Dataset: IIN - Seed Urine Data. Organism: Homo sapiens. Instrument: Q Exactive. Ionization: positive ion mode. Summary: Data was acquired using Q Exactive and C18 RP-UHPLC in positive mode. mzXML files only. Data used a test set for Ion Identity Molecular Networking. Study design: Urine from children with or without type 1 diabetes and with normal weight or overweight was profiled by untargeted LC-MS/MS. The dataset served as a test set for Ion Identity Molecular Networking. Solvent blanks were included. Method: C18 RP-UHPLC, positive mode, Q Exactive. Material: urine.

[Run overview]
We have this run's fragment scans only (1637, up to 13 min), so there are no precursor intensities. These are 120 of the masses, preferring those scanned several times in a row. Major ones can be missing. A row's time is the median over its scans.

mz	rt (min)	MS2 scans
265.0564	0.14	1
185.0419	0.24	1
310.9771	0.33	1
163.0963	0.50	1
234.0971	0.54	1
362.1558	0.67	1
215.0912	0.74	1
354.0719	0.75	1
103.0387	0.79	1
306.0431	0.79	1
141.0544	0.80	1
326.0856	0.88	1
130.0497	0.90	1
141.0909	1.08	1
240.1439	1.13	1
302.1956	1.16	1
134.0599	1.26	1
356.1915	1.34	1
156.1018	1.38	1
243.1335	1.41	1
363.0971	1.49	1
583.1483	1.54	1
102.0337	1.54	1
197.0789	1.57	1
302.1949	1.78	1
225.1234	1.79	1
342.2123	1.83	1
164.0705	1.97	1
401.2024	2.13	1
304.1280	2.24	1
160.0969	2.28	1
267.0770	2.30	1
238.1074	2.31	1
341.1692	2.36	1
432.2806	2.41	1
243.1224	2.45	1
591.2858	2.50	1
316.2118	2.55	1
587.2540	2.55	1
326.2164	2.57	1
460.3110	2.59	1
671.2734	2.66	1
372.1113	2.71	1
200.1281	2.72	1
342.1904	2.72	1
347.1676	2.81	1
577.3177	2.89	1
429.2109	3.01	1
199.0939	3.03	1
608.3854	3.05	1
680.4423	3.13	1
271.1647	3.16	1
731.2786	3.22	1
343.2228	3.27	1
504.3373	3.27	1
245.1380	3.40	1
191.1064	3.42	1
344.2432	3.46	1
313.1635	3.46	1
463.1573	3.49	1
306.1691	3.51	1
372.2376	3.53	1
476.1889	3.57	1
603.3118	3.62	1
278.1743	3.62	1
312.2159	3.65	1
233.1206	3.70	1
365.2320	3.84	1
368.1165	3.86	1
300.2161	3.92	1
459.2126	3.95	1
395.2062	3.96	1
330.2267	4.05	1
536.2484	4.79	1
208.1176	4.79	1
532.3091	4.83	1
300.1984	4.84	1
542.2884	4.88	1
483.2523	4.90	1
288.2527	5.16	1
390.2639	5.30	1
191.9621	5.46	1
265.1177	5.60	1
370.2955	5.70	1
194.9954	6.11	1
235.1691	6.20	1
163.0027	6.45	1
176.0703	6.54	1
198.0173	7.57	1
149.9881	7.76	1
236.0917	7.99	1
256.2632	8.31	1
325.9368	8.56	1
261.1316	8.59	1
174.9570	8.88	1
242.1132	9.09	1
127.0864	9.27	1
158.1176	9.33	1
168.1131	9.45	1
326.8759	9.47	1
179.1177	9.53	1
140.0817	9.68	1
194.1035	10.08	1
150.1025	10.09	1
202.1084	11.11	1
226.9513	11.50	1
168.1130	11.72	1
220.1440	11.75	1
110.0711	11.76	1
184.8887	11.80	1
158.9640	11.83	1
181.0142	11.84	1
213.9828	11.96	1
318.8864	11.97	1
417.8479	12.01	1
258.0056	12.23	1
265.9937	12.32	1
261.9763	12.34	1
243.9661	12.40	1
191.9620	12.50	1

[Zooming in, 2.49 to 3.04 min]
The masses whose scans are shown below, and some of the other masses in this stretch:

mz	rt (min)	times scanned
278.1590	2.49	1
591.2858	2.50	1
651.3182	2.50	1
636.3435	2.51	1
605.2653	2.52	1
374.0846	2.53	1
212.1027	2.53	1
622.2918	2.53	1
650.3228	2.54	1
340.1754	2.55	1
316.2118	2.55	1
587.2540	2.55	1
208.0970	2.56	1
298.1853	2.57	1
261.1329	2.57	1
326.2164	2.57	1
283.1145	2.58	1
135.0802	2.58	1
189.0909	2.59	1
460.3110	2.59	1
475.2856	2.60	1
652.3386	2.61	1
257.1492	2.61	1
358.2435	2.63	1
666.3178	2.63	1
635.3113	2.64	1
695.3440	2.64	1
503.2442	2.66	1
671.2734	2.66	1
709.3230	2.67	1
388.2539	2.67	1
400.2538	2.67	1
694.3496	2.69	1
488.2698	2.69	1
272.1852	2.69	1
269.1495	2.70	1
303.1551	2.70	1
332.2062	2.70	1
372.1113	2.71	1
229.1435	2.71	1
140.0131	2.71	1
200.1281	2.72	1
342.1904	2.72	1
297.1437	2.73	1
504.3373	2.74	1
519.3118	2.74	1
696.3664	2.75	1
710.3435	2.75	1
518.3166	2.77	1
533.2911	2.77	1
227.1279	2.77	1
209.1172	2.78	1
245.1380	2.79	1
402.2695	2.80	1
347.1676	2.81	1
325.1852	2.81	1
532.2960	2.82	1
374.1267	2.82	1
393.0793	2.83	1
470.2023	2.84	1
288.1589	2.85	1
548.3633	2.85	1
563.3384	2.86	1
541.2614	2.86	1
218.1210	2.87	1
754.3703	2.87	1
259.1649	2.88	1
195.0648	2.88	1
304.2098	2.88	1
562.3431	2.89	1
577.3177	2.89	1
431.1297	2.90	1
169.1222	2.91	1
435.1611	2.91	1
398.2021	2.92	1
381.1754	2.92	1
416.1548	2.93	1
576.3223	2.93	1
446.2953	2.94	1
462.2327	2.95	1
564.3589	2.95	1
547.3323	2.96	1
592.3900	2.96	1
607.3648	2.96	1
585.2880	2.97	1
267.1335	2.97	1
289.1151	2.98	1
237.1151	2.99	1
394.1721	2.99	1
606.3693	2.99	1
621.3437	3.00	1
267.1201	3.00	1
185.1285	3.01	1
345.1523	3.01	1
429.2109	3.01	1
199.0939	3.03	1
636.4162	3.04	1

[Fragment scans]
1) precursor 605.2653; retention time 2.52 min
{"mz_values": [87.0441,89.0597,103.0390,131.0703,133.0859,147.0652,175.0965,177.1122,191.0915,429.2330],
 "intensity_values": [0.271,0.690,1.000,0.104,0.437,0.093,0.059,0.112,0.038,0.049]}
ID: Ion formula C24H45O17+; adduct and structure open. This ion alone may not settle the call. Confidence 0.94.
Peaks: 429.2330 C18H37O11+; 177.1122 C8H17O4+; 175.0965 C8H15O4+; 147.0652 C6H11O4+; 133.0859 C6H13O3+; 131.0703 C6H11O3+; 103.0390 C4H7O3+; 89.0597 C4H9O2+; 87.0441 C4H7O2+

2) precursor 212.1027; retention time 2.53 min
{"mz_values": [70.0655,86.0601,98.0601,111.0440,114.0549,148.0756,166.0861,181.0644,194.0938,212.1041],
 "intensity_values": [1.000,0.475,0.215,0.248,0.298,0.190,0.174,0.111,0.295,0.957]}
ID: Ion formula C9H14N3O3+; adduct and structure open. Confidence 0.99.
Peaks: 212.1041 C9H14N3O3+ (precursor); 114.0549 C5H8NO2+ (C4H6N2O lost); 111.0440 C6H7O2+; 98.0601 C5H8NO+; 86.0601 C4H8NO+; 70.0655 C4H8N+

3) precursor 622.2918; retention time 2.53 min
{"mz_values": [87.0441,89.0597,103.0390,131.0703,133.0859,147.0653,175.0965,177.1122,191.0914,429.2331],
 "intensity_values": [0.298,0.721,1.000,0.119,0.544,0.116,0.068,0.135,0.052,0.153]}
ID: C24H48NO17+; most likely C24H44O17 as [M+NH4]+. No structure assigned. Confidence 0.97. Class: Organooxygen compounds.
Peaks: 429.2331 C18H37O11+; 191.0914 C8H15O5+; 177.1122 C8H17O4+; 175.0965 C8H15O4+; 147.0653 C6H11O4+; 133.0859 C6H13O3+; 131.0703 C6H11O3+; 103.0390 C4H7O3+; 89.0597 C4H9O2+; 87.0441 C4H7O2+
Chance of each structure for C24H44O17 [M+NH4]+: 0.14 O=C(COCCOCCOCCOCCOCCOCCOCCOCCO)OC1OC(C(=O)O)C(O)C(O)C1O (in silico); 0.86 not listed

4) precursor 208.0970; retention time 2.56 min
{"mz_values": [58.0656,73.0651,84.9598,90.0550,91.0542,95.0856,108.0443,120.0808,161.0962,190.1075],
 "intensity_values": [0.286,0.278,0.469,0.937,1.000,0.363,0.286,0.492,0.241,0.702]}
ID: C11H14NO3+; most likely C11H13NO3 as [M+H]+. No structure assigned. Confidence 0.91.
Peaks: 120.0808 C8H10N+ (C3H4O3 lost); 108.0443 C6H6NO+; 95.0856 C7H11+; 91.0542 C7H7+; 90.0550 C3H8NO2+; 73.0651 C4H9O+; 58.0656 C3H8N+
Chance of each structure for C11H13NO3 [M+H]+: 0.10 phenylacetylalanine, CC(NC(=O)Cc1ccccc1)C(=O)O; 0.03 Phenylacetylglycine methyl ester, COC(=O)CNC(=O)Cc1ccccc1; 0.87 not listed

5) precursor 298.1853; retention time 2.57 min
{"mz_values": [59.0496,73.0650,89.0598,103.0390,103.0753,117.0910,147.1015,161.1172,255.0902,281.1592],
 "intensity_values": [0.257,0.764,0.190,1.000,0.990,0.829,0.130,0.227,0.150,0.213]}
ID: C12H28NO7+; most likely C12H24O7 as [M+NH4]+. No structure assigned. Confidence 0.94.
Peaks: 281.1592 C12H25O7+ (NH3 lost); 161.1172 C8H17O3+; 147.1015 C7H15O3+; 117.0910 C6H13O2+; 103.0753 C5H11O2+; 103.0390 C4H7O3+; 89.0598 C4H9O2+; 73.0650 C4H9O+; 59.0496 C3H7O+

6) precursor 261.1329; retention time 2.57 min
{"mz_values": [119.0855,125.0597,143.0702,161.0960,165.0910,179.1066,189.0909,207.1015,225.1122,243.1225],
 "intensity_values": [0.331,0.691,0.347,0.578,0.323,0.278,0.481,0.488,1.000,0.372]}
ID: C12H21O6+; most likely C12H20O6 as [M+H]+. No structure assigned. Confidence 0.98.
Peaks: 243.1225 C12H19O5+ (H2O lost); 225.1122 C12H17O4+ (2 H2O lost); 207.1015 C12H15O3+ (3 H2O lost); 189.0909 C12H13O2+; 179.1066 C11H15O2+; 165.0910 C10H13O2+; 161.0960 C11H13O+; 143.0702 C7H11O3+; 125.0597 C7H9O2+; 119.0855 C9H11+

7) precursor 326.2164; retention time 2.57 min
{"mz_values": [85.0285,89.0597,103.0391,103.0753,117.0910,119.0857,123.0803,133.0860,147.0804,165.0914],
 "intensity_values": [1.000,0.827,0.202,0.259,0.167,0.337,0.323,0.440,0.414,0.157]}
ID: Tentative formulas, best first: C14H32NO7+ 0.73. If C14H32NO7+: assigned ions: 165.0914 C10H13O2+, 147.0804 C10H11O+, 133.0860 C6H13O3+, 123.0803 C8H11O+, 119.0857 C9H11+, 117.0910 C6H13O2+, 103.0753 C5H11O2+, 103.0391 C4H7O3+, 89.0597 C4H9O2+, 85.0285 C4H5O2+.

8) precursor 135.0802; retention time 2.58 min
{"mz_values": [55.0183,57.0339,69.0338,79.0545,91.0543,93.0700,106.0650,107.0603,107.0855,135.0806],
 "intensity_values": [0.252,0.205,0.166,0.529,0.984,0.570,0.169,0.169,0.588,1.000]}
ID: Ion formula C9H11O+; adduct and structure open. Confidence 1.00.
Peaks: 135.0806 C9H11O+ (precursor); 107.0855 C8H11+ (CO lost); 93.0700 C7H9+ (C2H2O lost); 91.0543 C7H7+ (C2H4O lost); 79.0545 C6H7+ (C3H4O lost); 69.0338 C4H5O+ (C5H6 lost); 57.0339 C3H5O+ (C6H6 lost); 55.0183 C3H3O+ (C6H8 lost)

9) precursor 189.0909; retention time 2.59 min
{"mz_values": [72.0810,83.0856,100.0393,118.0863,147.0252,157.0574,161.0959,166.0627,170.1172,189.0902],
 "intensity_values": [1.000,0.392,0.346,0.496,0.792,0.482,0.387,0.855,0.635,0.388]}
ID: Precursor loses CO to 161.0959. Small ions: 83.0856 C6H11+, 72.0810 C4H10N+.

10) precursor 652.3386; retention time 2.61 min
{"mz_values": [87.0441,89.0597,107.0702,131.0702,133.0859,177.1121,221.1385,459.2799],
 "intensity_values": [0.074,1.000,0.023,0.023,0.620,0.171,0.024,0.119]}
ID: C26H54NO17+; most likely C26H50O17 as [M+NH4]+. No structure assigned. Confidence 0.97.
Peaks: 459.2799 C20H43O11+; 177.1121 C8H17O4+; 133.0859 C6H13O3+; 89.0597 C4H9O2+; 87.0441 C4H7O2+
Chance of each structure for C26H50O17 [M+NH4]+: 0.15 O=C(O)C1OC(OCCOCCOCCOCCOCCOCCOCCOCCOCCOCCO)C(O)C(O)C1O (in silico); 0.85 not listed

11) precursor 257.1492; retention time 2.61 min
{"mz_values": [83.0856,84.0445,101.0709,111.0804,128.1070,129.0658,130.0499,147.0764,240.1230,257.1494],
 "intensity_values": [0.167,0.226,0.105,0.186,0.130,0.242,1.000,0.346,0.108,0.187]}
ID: C12H21N2O4+; most likely C12H20N2O4 as [M+H]+. No structure assigned. Confidence 0.74. Class: Carboxylic acids and derivatives.
Peaks: 257.1494 C12H21N2O4+ (precursor); 240.1230 C12H18NO4+ (NH3 lost); 147.0764 C5H11N2O3+; 130.0499 C5H8NO3+; 129.0658 C5H9N2O2+; 128.1070 C7H14NO+; 111.0804 C7H11O+; 101.0709 C4H9N2O+; 84.0445 C4H6NO+; 83.0856 C6H11+
Chance of each structure for C12H20N2O4 [M+H]+: 0.17 N(2)-[(2E)-3-methylhex-2-enoyl]-glutamine, CCCC(C)=CC(=O)NC(CCC(N)=O)C(=O)O; 0.06 5-amino-2-(hept-2-enoylamino)-5-oxopentanoic acid, CCCCC=CC(=O)NC(CCC(N)=O)C(=O)O (in silico); 0.77 not listed

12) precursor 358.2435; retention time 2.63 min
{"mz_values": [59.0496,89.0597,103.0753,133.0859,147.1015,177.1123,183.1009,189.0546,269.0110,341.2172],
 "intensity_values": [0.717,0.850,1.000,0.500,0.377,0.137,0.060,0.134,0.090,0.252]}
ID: Likely COCCOCCOCCOCCOCCOCCOCCO (C15H32O8, [M+NH4]+). Confidence 0.74. Class: Organooxygen compounds.
Peaks: 341.2172 C15H33O8+ (NH3 lost); 183.1009 C10H15O3+; 177.1123 C8H17O4+; 147.1015 C7H15O3+ from *CCOCCOCCOC; 133.0859 C6H13O3+; 103.0753 C5H11O2+ from *CCOCCOC; 89.0597 C4H9O2+; 59.0496 C3H7O+
Chance of each structure for C15H32O8 [M+NH4]+: 0.74 COCCOCCOCCOCCOCCOCCOCCO; 0.26 not listed

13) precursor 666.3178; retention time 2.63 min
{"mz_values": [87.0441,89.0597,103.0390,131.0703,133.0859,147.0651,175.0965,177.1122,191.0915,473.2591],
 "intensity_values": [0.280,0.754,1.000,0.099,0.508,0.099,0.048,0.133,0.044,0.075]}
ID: C26H52NO18+; most likely C26H48O18 as [M+NH4]+. No structure assigned. Confidence 0.96. Class: Organooxygen compounds.
Peaks: 473.2591 C20H41O12+; 191.0915 C8H15O5+; 177.1122 C8H17O4+; 175.0965 C8H15O4+; 147.0651 C6H11O4+; 133.0859 C6H13O3+; 131.0703 C6H11O3+; 103.0390 C4H7O3+; 89.0597 C4H9O2+; 87.0441 C4H7O2+
Chance of each structure for C26H48O18 [M+NH4]+: 0.09 O=C(COCCOCCOCCOCCOCCOCCOCCOCCOCCO)OC1OC(C(=O)O)C(O)C(O)C1O (in silico); 0.04 O=C(O)COCCOCCOCCOCCOCCOCCOCCOCCOCCOC1OC(C(=O)O)C(O)C(O)C1O (in silico); 0.87 not listed

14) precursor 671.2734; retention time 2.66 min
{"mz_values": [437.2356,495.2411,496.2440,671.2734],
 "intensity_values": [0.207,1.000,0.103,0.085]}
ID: Appears at about the same time as scan 13, and the two masses fit one molecule, C26H48O18, as [M+NH4]+ there and [M+Na]+ here. The ion is then C26H48NaO18+.
Peaks: 671.2734 C26H48NaO18+ (precursor); 495.2411 C20H40NaO12+; 437.2356 C18H38NaO10+

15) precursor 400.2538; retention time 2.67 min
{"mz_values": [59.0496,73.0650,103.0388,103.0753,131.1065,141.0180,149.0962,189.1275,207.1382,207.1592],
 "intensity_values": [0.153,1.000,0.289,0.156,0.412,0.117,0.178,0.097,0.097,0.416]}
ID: C17H38NO9+; most likely C17H34O9 as [M+NH4]+. No structure assigned. A better scan would help confirm this. Confidence 0.89.
Peaks: 207.1592 C10H23O4+; 207.1382 C13H19O2+; 189.1275 C13H17O+; 149.0962 C10H13O+; 141.0180 C6H5O4+; 131.1065 C7H15O2+; 103.0753 C5H11O2+; 103.0388 C4H7O3+; 73.0650 C4H9O+; 59.0496 C3H7O+
Chance of each structure for C17H34O9 [M+NH4]+: 0.19 CCOC(=O)CCOCCOCCOCCOCCOCCOCCO; 0.04 OCCOCCOCCOCCOCCOCCOCC1COCCO1 (in silico); 0.77 not listed

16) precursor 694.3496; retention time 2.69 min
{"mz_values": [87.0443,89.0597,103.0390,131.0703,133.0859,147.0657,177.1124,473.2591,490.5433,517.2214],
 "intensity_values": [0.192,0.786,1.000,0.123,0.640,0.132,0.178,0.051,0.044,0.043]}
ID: Small ions: 133.0859 C6H13O3+, 131.0703 C6H11O3+, 103.0390 C4H7O3+, 89.0597 C4H9O2+, 87.0443 C4H7O2+. Often a marker: 133.0859 (polyethylene glycol unit), 89.0597 (polyethylene glycol unit); isomers are possible. Tentative formulas, best first: C39H53NO8P+ 0.11.

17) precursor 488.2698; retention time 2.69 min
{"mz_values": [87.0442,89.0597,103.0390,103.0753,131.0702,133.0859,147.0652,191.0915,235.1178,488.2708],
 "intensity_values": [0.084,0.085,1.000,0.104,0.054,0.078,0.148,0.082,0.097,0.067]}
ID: C20H42NO12+; most likely C20H38O12 as [M+NH4]+. No structure assigned. Confidence 0.90. Class: Carboxylic acids and derivatives.
Peaks: 488.2708 C20H42NO12+ (precursor); 235.1178 C10H19O6+; 191.0915 C8H15O5+; 147.0652 C6H11O4+; 133.0859 C6H13O3+; 131.0702 C6H11O3+; 103.0753 C5H11O2+; 103.0390 C4H7O3+; 89.0597 C4H9O2+; 87.0442 C4H7O2+
Chance of each structure for C20H38O12 [M+NH4]+: 0.15 CCOC(=O)COCCOCCOCCOCCOCCOCCOCCOCC(=O)O (in silico); 0.13 COC(=O)CCOCCOCCOCCOCCOCCOCCOCCOCC(=O)O; 0.04 COC(=O)COCCOCCOCCOCCOCCOCCOCCOCC(=O)OC; 0.03 CC(=O)OCCOCCOCCOCCOCCOCCOCCOCCOCC(=O)O; 0.65 not listed

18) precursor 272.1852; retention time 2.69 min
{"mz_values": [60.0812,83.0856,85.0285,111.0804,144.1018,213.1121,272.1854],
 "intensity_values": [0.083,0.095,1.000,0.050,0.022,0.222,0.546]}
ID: Fragments are those of a acylcarnitine. Mass fits CAR 7:1, C14H25NO4, as [M+H]+.
Peaks: 272.1854 C14H26NO4+ (precursor); 213.1121 C11H17O4+ (C3H9N lost); 111.0804 C7H11O+; 85.0285 C4H5O2+; 83.0856 C6H11+; 60.0812 C3H10N+

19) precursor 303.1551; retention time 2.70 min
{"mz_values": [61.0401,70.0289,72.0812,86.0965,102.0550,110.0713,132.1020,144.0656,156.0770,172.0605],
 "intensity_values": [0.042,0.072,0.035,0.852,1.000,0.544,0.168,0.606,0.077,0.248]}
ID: C13H23N2O6+; most likely C13H22N2O6 as [M+H]+. No structure assigned. Confidence 0.91.
Peaks: 172.0605 C7H10NO4+; 144.0656 C6H10NO3+; 132.1020 C6H14NO2+; 102.0550 C4H8NO2+; 86.0965 C5H12N+; 70.0289 C3H4NO+

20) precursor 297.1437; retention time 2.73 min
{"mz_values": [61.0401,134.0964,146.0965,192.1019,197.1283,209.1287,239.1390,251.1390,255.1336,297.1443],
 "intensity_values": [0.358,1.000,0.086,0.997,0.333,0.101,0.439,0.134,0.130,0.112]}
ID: C14H21N2O5+; most likely C14H20N2O5 as [M+H]+. No structure assigned. Confidence 0.98. Class: Carboxylic acids and derivatives.
Peaks: 297.1443 C14H21N2O5+ (precursor); 255.1336 C12H19N2O4+ (C2H2O lost); 251.1390 C13H19N2O3+ (CH2O2 lost); 239.1390 C12H19N2O3+ (C2H2O2 lost); 209.1287 C11H17N2O2+ (C3H4O3 lost); 197.1283 C10H17N2O2+; 192.1019 C11H14NO2+; 146.0965 C10H12N+; 134.0964 C9H12N+
Chance of each structure for C14H20N2O5 [M+H]+: 0.11 CC(=O)NC(CCCCn1cccc1C(=O)CO)C(=O)O (in silico); 0.03 CC(=O)NC(CCCCn1c(C=O)ccc1CO)C(=O)O (in silico); 0.86 not listed

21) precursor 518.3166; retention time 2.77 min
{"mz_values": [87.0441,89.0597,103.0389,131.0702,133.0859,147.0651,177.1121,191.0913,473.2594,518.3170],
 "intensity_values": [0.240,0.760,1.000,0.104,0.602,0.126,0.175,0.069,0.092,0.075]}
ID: C22H48NO12+; most likely C22H44O12 as [M+NH4]+. No structure assigned. Confidence 0.94. Class: Carboxylic acids and derivatives.
Peaks: 518.3170 C22H48NO12+ (precursor); 473.2594 C20H41O12+ (C2H7N lost); 191.0913 C8H15O5+; 177.1121 C8H17O4+; 147.0651 C6H11O4+; 133.0859 C6H13O3+; 131.0702 C6H11O3+; 103.0389 C4H7O3+; 89.0597 C4H9O2+; 87.0441 C4H7O2+
Chance of each structure for C22H44O12 [M+NH4]+: 0.20 CCOC(=O)COCCOCCOCCOCCOCCOCCOCCOCCOCCO (in silico); 0.03 COC(=O)CCOCCOCCOCCOCCOCCOCCOCCOCCOCCO; 0.77 not listed

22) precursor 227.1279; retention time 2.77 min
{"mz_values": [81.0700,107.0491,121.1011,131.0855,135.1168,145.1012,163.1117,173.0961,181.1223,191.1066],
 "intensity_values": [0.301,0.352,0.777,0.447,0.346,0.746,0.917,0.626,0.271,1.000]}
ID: Ion formula C12H19O4+; adduct and structure open. Confidence 1.00.
Peaks: 191.1066 C12H15O2+ (2 H2O lost); 181.1223 C11H17O2+ (CH2O2 lost); 173.0961 C12H13O+ (3 H2O lost); 163.1117 C11H15O+ (CH2O2 + H2O lost); 145.1012 C11H13+; 135.1168 C10H15+ (C2H4O4 lost); 131.0855 C10H11+; 121.1011 C9H13+; 107.0491 C7H7O+; 81.0700 C6H9+

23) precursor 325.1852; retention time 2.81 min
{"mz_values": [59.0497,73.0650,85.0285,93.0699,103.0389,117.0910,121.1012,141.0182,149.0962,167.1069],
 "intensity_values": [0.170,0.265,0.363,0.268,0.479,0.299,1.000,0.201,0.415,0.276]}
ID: Tentative formulas, best first: C14H29O8+ 0.86. The first would be C14H28O8 as [M+H]+. If C14H29O8+: assigned product ions: 167.1069 C10H15O2+, 149.0962 C10H13O+, 141.0182 C6H5O4+, 121.1012 C9H13+, 117.0910 C6H13O2+, 103.0389 C4H7O3+, 93.0699 C7H9+, 85.0285 C4H5O2+, 73.0650 C4H9O+, 59.0497 C3H7O+.

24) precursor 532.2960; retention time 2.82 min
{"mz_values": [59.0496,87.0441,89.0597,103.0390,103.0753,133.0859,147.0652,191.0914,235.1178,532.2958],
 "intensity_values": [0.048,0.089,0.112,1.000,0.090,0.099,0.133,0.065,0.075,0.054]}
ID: C22H46NO13+; most likely C22H42O13 as [M+NH4]+. No structure assigned. Confidence 0.98. Class: Carboxylic acids and derivatives.
Peaks: 532.2958 C22H46NO13+ (precursor); 235.1178 C10H19O6+; 191.0914 C8H15O5+; 147.0652 C6H11O4+; 133.0859 C6H13O3+; 103.0753 C5H11O2+; 103.0390 C4H7O3+; 89.0597 C4H9O2+; 87.0441 C4H7O2+; 59.0496 C3H7O+
Chance of each structure for C22H42O13 [M+NH4]+: 0.21 COC(=O)CCOCCOCCOCCOCCOCCOCCOCCOCCOCC(=O)O; 0.18 O=CCOCCOCCOCCOCCOCCOCCOCCOCCOCCOCC(=O)O; 0.06 COC(=O)COCCOCCOCCOCCOCCOCCOCCOCCOCC(=O)OC; 0.06 CC(=O)OCCOCCOCCOCCOCCOCCOCCOCCOCCOCC(=O)O; 0.49 not listed

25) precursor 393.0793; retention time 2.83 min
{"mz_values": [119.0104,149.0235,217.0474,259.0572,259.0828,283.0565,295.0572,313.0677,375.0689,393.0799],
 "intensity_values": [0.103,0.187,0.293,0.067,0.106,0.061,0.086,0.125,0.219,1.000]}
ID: Ion formula probably C16H18NaO10+. Confidence 0.57.
Peaks: 393.0799 C16H18NaO10+ (precursor); 375.0689 C16H16NaO9+ (H2O lost); 313.0677 C15H14NaO6+ (CH4O4 lost); 283.0565 C14H12NaO5+; 259.0572 C12H12NaO5+; 217.0474 C10H10NaO4+; 149.0235 C8H5O3+; 119.0104 C5H4NaO2+
Chance of each structure for C16H18O10 [M+Na]+: 0.15 CCOC(=O)c1ccccc1C(=O)OC1OC(C(=O)O)C(O)C(O)C1O; 0.85 not listed

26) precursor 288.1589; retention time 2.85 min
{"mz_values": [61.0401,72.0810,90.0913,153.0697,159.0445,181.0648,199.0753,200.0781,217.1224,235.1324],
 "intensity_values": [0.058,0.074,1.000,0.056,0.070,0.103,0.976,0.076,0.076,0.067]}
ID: C17H22NO3+; most likely C17H21NO3 as [M+H]+. No structure assigned. Confidence 0.93.
Peaks: 235.1324 C14H19O3+ (C3H3N lost); 217.1224 C14H17O2+ (C3H5NO lost); 199.0753 C13H11O2+ (C4H11NO lost); 159.0445 C10H7O2+; 153.0697 C12H9+; 90.0913 C4H12NO+; 72.0810 C4H10N+

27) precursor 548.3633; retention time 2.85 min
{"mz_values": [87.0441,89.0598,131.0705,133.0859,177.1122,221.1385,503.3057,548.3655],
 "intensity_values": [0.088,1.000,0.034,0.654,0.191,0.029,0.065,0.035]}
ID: C24H54NO12+; most likely C24H50O12 as [M+NH4]+. No structure assigned. Confidence 0.95. Class: Organooxygen compounds.
Peaks: 548.3655 C24H54NO12+ (precursor); 503.3057 C22H47O12+ (C2H7N lost); 177.1122 C8H17O4+; 133.0859 C6H13O3+; 89.0598 C4H9O2+; 87.0441 C4H7O2+
Chance of each structure for C24H50O12 [M+NH4]+: 0.13 CCOCCOCCOCCOCCOCCOCCOCCOCCOCCOCCOCCO (in silico); 0.87 not listed

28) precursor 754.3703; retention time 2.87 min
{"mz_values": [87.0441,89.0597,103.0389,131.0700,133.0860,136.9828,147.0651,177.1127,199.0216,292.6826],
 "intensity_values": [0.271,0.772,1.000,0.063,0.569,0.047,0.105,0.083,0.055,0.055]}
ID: Small ions: 133.0860 C6H13O3+, 103.0389 C4H7O3+, 89.0597 C4H9O2+, 87.0441 C4H7O2+. Often a marker: 133.0860 (polyethylene glycol unit), 89.0597 (polyethylene glycol unit); isomers are possible.

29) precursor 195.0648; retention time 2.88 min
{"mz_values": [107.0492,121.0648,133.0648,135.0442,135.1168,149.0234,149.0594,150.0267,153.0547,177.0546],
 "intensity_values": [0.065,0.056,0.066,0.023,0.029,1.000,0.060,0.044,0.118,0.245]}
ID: Ion formula C10H11O4+; adduct and structure open. Confidence 0.99.
Peaks: 177.0546 C10H9O3+ (H2O lost); 153.0547 C8H9O3+ (C2H2O lost); 149.0594 C9H9O2+ (CH2O2 lost); 149.0234 C8H5O3+ (C2H6O lost); 133.0648 C9H9O+ (CH2O3 lost); 121.0648 C8H9O+ (C2H2O3 lost); 107.0492 C7H7O+ (C3H4O3 lost)

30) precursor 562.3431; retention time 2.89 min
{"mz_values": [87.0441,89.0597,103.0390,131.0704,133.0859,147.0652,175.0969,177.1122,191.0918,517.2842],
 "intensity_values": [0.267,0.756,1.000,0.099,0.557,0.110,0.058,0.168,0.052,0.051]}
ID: C24H52NO13+; most likely C24H48O13 as [M+NH4]+. No structure assigned. Confidence 0.99. Class: Carboxylic acids and derivatives.
Peaks: 517.2842 C22H45O13+ (C2H7N lost); 191.0918 C8H15O5+; 177.1122 C8H17O4+; 175.0969 C8H15O4+; 147.0652 C6H11O4+; 133.0859 C6H13O3+; 131.0704 C6H11O3+; 103.0390 C4H7O3+; 89.0597 C4H9O2+; 87.0441 C4H7O2+
Chance of each structure for C24H48O13 [M+NH4]+: 0.19 CCOC(=O)COCCOCCOCCOCCOCCOCCOCCOCCOCCOCCO (in silico); 0.03 COC(=O)CCOCCOCCOCCOCCOCCOCCOCCOCCOCCOCCO; 0.78 not listed

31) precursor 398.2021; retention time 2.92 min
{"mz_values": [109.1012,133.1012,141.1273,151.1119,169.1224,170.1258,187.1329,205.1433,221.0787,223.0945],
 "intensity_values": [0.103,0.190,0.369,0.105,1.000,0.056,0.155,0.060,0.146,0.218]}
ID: C16H32NO10+; most likely C16H28O10 as [M+NH4]+. No structure assigned. Confidence 0.98.
Peaks: 205.1433 C10H21O4+; 187.1329 C10H19O3+; 169.1224 C10H17O2+; 151.1119 C10H15O+; 141.1273 C9H17O+; 133.1012 C10H13+; 109.1012 C8H13+

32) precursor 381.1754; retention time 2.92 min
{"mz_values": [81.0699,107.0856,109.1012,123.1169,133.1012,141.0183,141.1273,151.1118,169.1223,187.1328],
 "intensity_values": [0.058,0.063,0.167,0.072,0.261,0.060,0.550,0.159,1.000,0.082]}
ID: Elutes with scan 31, and the two masses fit one molecule, C16H28O10, as [M+NH4]+ there and [M+H]+ here. So this ion is probably C16H29O10+.
Peaks: 187.1328 C10H19O3+; 169.1223 C10H17O2+; 151.1118 C10H15O+; 141.1273 C9H17O+; 141.0183 C6H5O4+; 133.1012 C10H13+; 123.1169 C9H15+; 109.1012 C8H13+; 107.0856 C8H11+; 81.0699 C6H9+

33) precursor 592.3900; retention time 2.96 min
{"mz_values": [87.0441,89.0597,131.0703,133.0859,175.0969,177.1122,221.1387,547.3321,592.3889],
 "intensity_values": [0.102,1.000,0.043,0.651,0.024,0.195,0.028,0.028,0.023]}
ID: C26H58NO13+; most likely C26H54O13 as [M+NH4]+. No structure assigned. Confidence 0.77. Class: Organooxygen compounds.
Peaks: 592.3889 C26H58NO13+ (precursor); 177.1122 C8H17O4+; 133.0859 C6H13O3+; 131.0703 C6H11O3+; 89.0597 C4H9O2+; 87.0441 C4H7O2+
Chance of each structure for C26H54O13 [M+NH4]+: 0.43 CCOCCOCCOCCOCCOCCOCCOCCOCCOCCOCCOCCOCCO; 0.05 OCCOCCOCCOCCOCCOCCCCOCCOCCOCCOCCOCCOCCO; 0.52 not listed

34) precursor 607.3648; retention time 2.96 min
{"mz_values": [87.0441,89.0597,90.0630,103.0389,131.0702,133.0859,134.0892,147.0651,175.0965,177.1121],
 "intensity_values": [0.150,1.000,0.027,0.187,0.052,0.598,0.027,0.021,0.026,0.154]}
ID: C25H55N2O14+; most likely C25H51NO14 as [M+NH4]+. No structure assigned. Confidence 0.80.
Peaks: 177.1121 C8H17O4+; 133.0859 C6H13O3+; 131.0702 C6H11O3+; 103.0389 C4H7O3+; 89.0597 C4H9O2+; 87.0441 C4H7O2+
Chance of each structure for C25H51NO14 [M+NH4]+: 0.16 NC(=O)OCCOCCOCCOCCOCCOCCOCCOCCOCCOCCOCCOCCO (in silico); 0.84 not listed

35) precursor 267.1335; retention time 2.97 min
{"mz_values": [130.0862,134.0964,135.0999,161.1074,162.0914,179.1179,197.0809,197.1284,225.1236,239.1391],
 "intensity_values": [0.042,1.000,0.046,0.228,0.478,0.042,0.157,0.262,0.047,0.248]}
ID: C13H19N2O4+; most likely C13H18N2O4 as [M+H]+. No structure assigned. Confidence 0.91. Class: Carboxylic acids and derivatives.
Peaks: 239.1391 C12H19N2O3+ (CO lost); 225.1236 C11H17N2O3+ (C2H2O lost); 197.1284 C10H17N2O2+ (C3H2O2 lost); 197.0809 C10H13O4+ (C3H6N2 lost); 179.1179 C10H15N2O+ (C3H4O3 lost); 162.0914 C10H12NO+; 161.1074 C10H13N2+; 134.0964 C9H12N+; 130.0862 C6H12NO2+
Chance of each structure for C13H18N2O4 [M+H]+: 0.19 CC(=O)NC(CCCCn1cccc1C=O)C(=O)O (in silico); 0.81 not listed

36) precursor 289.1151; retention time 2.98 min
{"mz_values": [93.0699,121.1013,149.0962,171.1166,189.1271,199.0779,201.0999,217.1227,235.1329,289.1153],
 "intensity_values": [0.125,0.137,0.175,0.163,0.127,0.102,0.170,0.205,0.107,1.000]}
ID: Comes out with scan 35, and together they fit one molecule, C13H18N2O4, as [M+H]+ there and [M+Na]+ here. That would make the ion C13H18N2NaO4+.
Peaks: 289.1153 C13H18N2NaO4+ (precursor); 201.0999 C10H14N2NaO+ (C3H4O3 lost); 149.0962 C10H13O+; 121.1013 C9H13+; 93.0699 C7H9+

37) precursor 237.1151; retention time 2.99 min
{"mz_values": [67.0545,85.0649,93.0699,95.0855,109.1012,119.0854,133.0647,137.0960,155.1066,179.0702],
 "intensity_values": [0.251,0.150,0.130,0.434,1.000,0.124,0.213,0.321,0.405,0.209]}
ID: C10H21O4S+; most likely C10H20O4S as [M+H]+. No structure assigned. Confidence 0.89.
Peaks: 155.1066 C9H15O2+; 137.0960 C9H13O+; 133.0647 C9H9O+; 119.0854 C9H11+; 109.1012 C8H13+; 95.0855 C7H11+; 93.0699 C7H9+; 85.0649 C5H9O+; 67.0545 C5H7+
Chance of each structure for C10H20O4S [M+H]+: 0.07 C[S+]([O-])CCCCCCC(O)CC(=O)O (in silico); 0.04 C[S+]([O-])CCCCCC(O)CCC(=O)O (in silico); 0.89 not listed

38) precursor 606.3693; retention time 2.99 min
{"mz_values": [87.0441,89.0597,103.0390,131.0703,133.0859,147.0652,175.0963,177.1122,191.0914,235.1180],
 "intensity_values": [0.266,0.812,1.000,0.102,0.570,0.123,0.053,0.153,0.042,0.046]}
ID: C26H56NO14+; most likely C26H52O14 as [M+NH4]+. No structure assigned. Confidence 0.99.
Peaks: 235.1180 C10H19O6+; 191.0914 C8H15O5+; 177.1122 C8H17O4+; 175.0963 C8H15O4+; 147.0652 C6H11O4+; 133.0859 C6H13O3+; 131.0703 C6H11O3+; 103.0390 C4H7O3+; 89.0597 C4H9O2+; 87.0441 C4H7O2+
Chance of each structure for C26H52O14 [M+NH4]+: 0.11 CCOC(=O)COCCOCCOCCOCCOCCOCCOCCOCCOCCOCCOCCO (in silico); 0.06 COC(=O)CCOCCOCCOCCOCCOCCOCCOCCOCCOCCOCCOCCO; 0.83 not listed

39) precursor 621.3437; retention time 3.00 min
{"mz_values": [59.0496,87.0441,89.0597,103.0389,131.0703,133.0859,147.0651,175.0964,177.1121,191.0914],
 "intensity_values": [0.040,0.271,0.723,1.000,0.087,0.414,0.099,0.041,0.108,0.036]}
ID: Small ions: 133.0859 C6H13O3+, 131.0703 C6H11O3+, 103.0389 C4H7O3+, 89.0597 C4H9O2+, 87.0441 C4H7O2+. Often a marker: 133.0859 (polyethylene glycol unit), 89.0597 (polyethylene glycol unit); isomers are possible. Tentative formulas, best first: C37H49O8+ 0.15.

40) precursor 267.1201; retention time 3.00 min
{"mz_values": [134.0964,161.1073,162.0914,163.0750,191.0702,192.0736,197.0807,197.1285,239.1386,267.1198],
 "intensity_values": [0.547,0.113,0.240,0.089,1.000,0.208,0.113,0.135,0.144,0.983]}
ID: Ion formula probably C12H20NaO5+. This ion alone may not settle the call.

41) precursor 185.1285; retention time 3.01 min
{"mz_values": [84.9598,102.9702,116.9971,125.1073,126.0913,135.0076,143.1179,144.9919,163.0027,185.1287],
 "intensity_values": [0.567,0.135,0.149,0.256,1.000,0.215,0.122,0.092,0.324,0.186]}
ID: C9H17N2O2+; most likely C9H16N2O2 as [M+H]+. No structure assigned.

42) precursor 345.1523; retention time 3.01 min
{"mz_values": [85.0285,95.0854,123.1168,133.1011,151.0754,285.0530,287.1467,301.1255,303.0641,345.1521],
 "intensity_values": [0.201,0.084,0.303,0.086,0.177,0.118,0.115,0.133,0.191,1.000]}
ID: Small ions: 133.1011 C10H13+, 123.1168 C9H15+, 95.0854 C7H11+, 85.0285 C4H5O2+.

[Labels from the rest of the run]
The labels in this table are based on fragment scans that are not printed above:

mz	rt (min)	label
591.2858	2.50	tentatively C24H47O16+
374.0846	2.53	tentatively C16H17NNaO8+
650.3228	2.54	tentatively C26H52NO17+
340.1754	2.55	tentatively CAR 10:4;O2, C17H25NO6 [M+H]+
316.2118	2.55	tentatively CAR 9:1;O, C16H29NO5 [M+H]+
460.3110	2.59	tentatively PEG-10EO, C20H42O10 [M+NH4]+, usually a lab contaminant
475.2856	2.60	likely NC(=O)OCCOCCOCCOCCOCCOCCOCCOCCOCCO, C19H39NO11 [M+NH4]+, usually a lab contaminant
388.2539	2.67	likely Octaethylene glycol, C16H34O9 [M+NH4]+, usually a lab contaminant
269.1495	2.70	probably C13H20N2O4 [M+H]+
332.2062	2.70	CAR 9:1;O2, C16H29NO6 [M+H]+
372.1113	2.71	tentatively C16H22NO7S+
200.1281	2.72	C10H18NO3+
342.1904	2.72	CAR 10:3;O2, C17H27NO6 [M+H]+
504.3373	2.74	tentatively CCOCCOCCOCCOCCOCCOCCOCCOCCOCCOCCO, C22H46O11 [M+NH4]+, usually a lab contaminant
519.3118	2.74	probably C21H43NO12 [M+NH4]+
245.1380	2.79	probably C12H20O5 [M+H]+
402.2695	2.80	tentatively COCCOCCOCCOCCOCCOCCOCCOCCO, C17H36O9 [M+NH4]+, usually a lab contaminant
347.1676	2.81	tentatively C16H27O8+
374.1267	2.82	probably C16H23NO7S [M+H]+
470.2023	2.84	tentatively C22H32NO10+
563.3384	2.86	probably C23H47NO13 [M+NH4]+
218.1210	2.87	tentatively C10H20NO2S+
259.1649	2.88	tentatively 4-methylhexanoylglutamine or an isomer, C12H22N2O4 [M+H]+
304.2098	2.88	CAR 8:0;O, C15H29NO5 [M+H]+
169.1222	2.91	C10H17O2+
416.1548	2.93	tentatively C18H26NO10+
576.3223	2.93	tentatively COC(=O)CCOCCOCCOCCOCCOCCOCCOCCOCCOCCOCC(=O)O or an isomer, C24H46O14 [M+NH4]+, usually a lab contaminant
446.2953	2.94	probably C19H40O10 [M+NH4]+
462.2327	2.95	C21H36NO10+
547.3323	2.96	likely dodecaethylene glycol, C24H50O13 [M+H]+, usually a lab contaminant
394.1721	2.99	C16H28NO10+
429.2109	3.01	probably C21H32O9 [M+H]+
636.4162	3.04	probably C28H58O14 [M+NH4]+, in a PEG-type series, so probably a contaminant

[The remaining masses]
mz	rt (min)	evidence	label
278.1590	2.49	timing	probably [M+NH4]+ of the molecule that gives 261.1329 (C12H20O6)
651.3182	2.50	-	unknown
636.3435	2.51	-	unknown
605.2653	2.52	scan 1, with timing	probably [M+H]+ of the molecule that gives 622.2918 (C24H44O17), in a PEG-type series, so probably a contaminant
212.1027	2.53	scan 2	C9H14N3O3+
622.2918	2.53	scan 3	probably C24H44O17 [M+NH4]+, in a PEG-type series, so probably a contaminant
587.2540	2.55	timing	probably [M+H-H2O]+ of the molecule that gives 622.2918 (C24H44O17), in a PEG-type series, so probably a contaminant
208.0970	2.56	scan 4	probably C11H13NO3 [M+H]+
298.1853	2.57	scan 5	probably C12H24O7 [M+NH4]+
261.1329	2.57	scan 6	probably C12H20O6 [M+H]+
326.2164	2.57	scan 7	unknown
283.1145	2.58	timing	probably [M+Na]+ of the molecule that gives 261.1329 (C12H20O6)
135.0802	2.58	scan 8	C9H11O+
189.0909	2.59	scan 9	unknown
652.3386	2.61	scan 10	probably C26H50O17 [M+NH4]+
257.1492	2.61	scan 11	probably C12H20N2O4 [M+H]+
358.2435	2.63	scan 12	likely COCCOCCOCCOCCOCCOCCOCCO, C15H32O8 [M+NH4]+, usually a lab contaminant
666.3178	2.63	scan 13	probably C26H48O18 [M+NH4]+, in a PEG-type series, so probably a contaminant
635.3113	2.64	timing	probably [M+H]+ of the molecule that gives 652.3386 (C26H50O17)
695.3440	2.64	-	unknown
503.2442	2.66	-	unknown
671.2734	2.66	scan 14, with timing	probably [M+Na]+ of the molecule that gives 666.3178 (C26H48O18), in a PEG-type series, so probably a contaminant
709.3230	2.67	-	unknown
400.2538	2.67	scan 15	probably C17H34O9 [M+NH4]+
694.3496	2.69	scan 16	unknown
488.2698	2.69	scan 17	probably C20H38O12 [M+NH4]+
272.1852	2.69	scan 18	CAR 7:1, C14H25NO4 [M+H]+
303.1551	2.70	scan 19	probably C13H22N2O6 [M+H]+
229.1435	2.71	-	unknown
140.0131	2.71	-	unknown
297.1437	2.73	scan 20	probably C14H20N2O5 [M+H]+
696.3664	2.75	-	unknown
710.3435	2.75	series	likely an ethoxylated polymer, one of a series with steps of C2H4O
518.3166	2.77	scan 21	probably C22H44O12 [M+NH4]+
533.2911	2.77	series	likely an ethoxylated polymer, one of a series with steps of C2H4O
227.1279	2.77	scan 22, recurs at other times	C12H19O4+ (perhaps background, or a peak's tail)
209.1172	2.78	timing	probably [M+H-2H2O]+ of the molecule that gives 245.1380 (C12H20O5)
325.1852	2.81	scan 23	unknown
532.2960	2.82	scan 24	probably C22H42O13 [M+NH4]+
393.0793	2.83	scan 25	tentatively C16H18NaO10+
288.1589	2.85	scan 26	probably C17H21NO3 [M+H]+
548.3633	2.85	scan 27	probably C24H50O12 [M+NH4]+, in a PEG-type series, so probably a contaminant
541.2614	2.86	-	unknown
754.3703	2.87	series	likely an ethoxylated polymer, one of a series with steps of C2H4O
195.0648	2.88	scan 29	C10H11O4+
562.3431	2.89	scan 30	probably C24H48O13 [M+NH4]+
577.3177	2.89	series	likely an ethoxylated polymer, one of a series with steps of C2H4O
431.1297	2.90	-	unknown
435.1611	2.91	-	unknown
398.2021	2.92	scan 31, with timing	probably [M+NH4]+ of the molecule that gives 381.1754 (C16H28O10)
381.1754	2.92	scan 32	probably C16H28O10 [M+H]+
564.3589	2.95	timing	probably [M+NH4]+ of the molecule that gives 547.3323 (likely dodecaethylene glycol), usually a lab contaminant
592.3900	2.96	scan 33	probably C26H54O13 [M+NH4]+, in a PEG-type series, so probably a contaminant
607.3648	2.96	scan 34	probably C25H51NO14 [M+NH4]+
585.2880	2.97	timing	probably [M+K]+ of the molecule that gives 547.3323 (likely dodecaethylene glycol), usually a lab contaminant
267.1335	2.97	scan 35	probably C13H18N2O4 [M+H]+
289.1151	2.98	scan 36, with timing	probably [M+Na]+ of the molecule that gives 267.1335 (C13H18N2O4)
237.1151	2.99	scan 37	probably C10H20O4S [M+H]+
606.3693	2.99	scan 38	probably C26H52O14 [M+NH4]+
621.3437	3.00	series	likely an ethoxylated polymer, one of a series with steps of C2H4O
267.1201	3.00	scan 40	tentatively C12H20NaO5+
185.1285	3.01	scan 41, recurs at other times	probably C9H16N2O2 [M+H]+ (perhaps background, or a peak's tail)
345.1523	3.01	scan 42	unknown
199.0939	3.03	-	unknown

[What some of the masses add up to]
- At 2.53 min, 3 masses probably come from one molecule, C24H44O17, in a PEG-type series, so probably a contaminant: 622.2918 [M+NH4]+, 605.2653 [M+H]+ and 587.2540 [M+H-H2O]+.
- At 2.57 min, 3 masses probably come from one molecule, C12H20O6: 261.1329 [M+H]+, 283.1145 [M+Na]+ and 278.1590 [M+NH4]+.
- At 2.61 min, 2 masses probably come from one molecule, C26H50O17: 652.3386 [M+NH4]+ and 635.3113 [M+H]+.
- At 2.63 min, 2 masses probably come from one molecule, C26H48O18, in a PEG-type series, so probably a contaminant: 666.3178 [M+NH4]+ and 671.2734 [M+Na]+.
- At 2.79 min, 2 masses probably come from one molecule, C12H20O5: 245.1380 [M+H]+ and 209.1172 [M+H-2H2O]+.
- At 2.92 min, 2 masses probably come from one molecule, C16H28O10: 381.1754 [M+H]+ and 398.2021 [M+NH4]+.
- At 2.96 min, 3 masses probably come from one molecule, likely dodecaethylene glycol (C24H50O13), usually a lab contaminant: 547.3323 [M+H]+, 564.3589 [M+NH4]+ and 585.2880 [M+K]+.
- At 2.97 min, 2 masses probably come from one molecule, C13H18N2O4: 267.1335 [M+H]+ and 289.1151 [M+Na]+.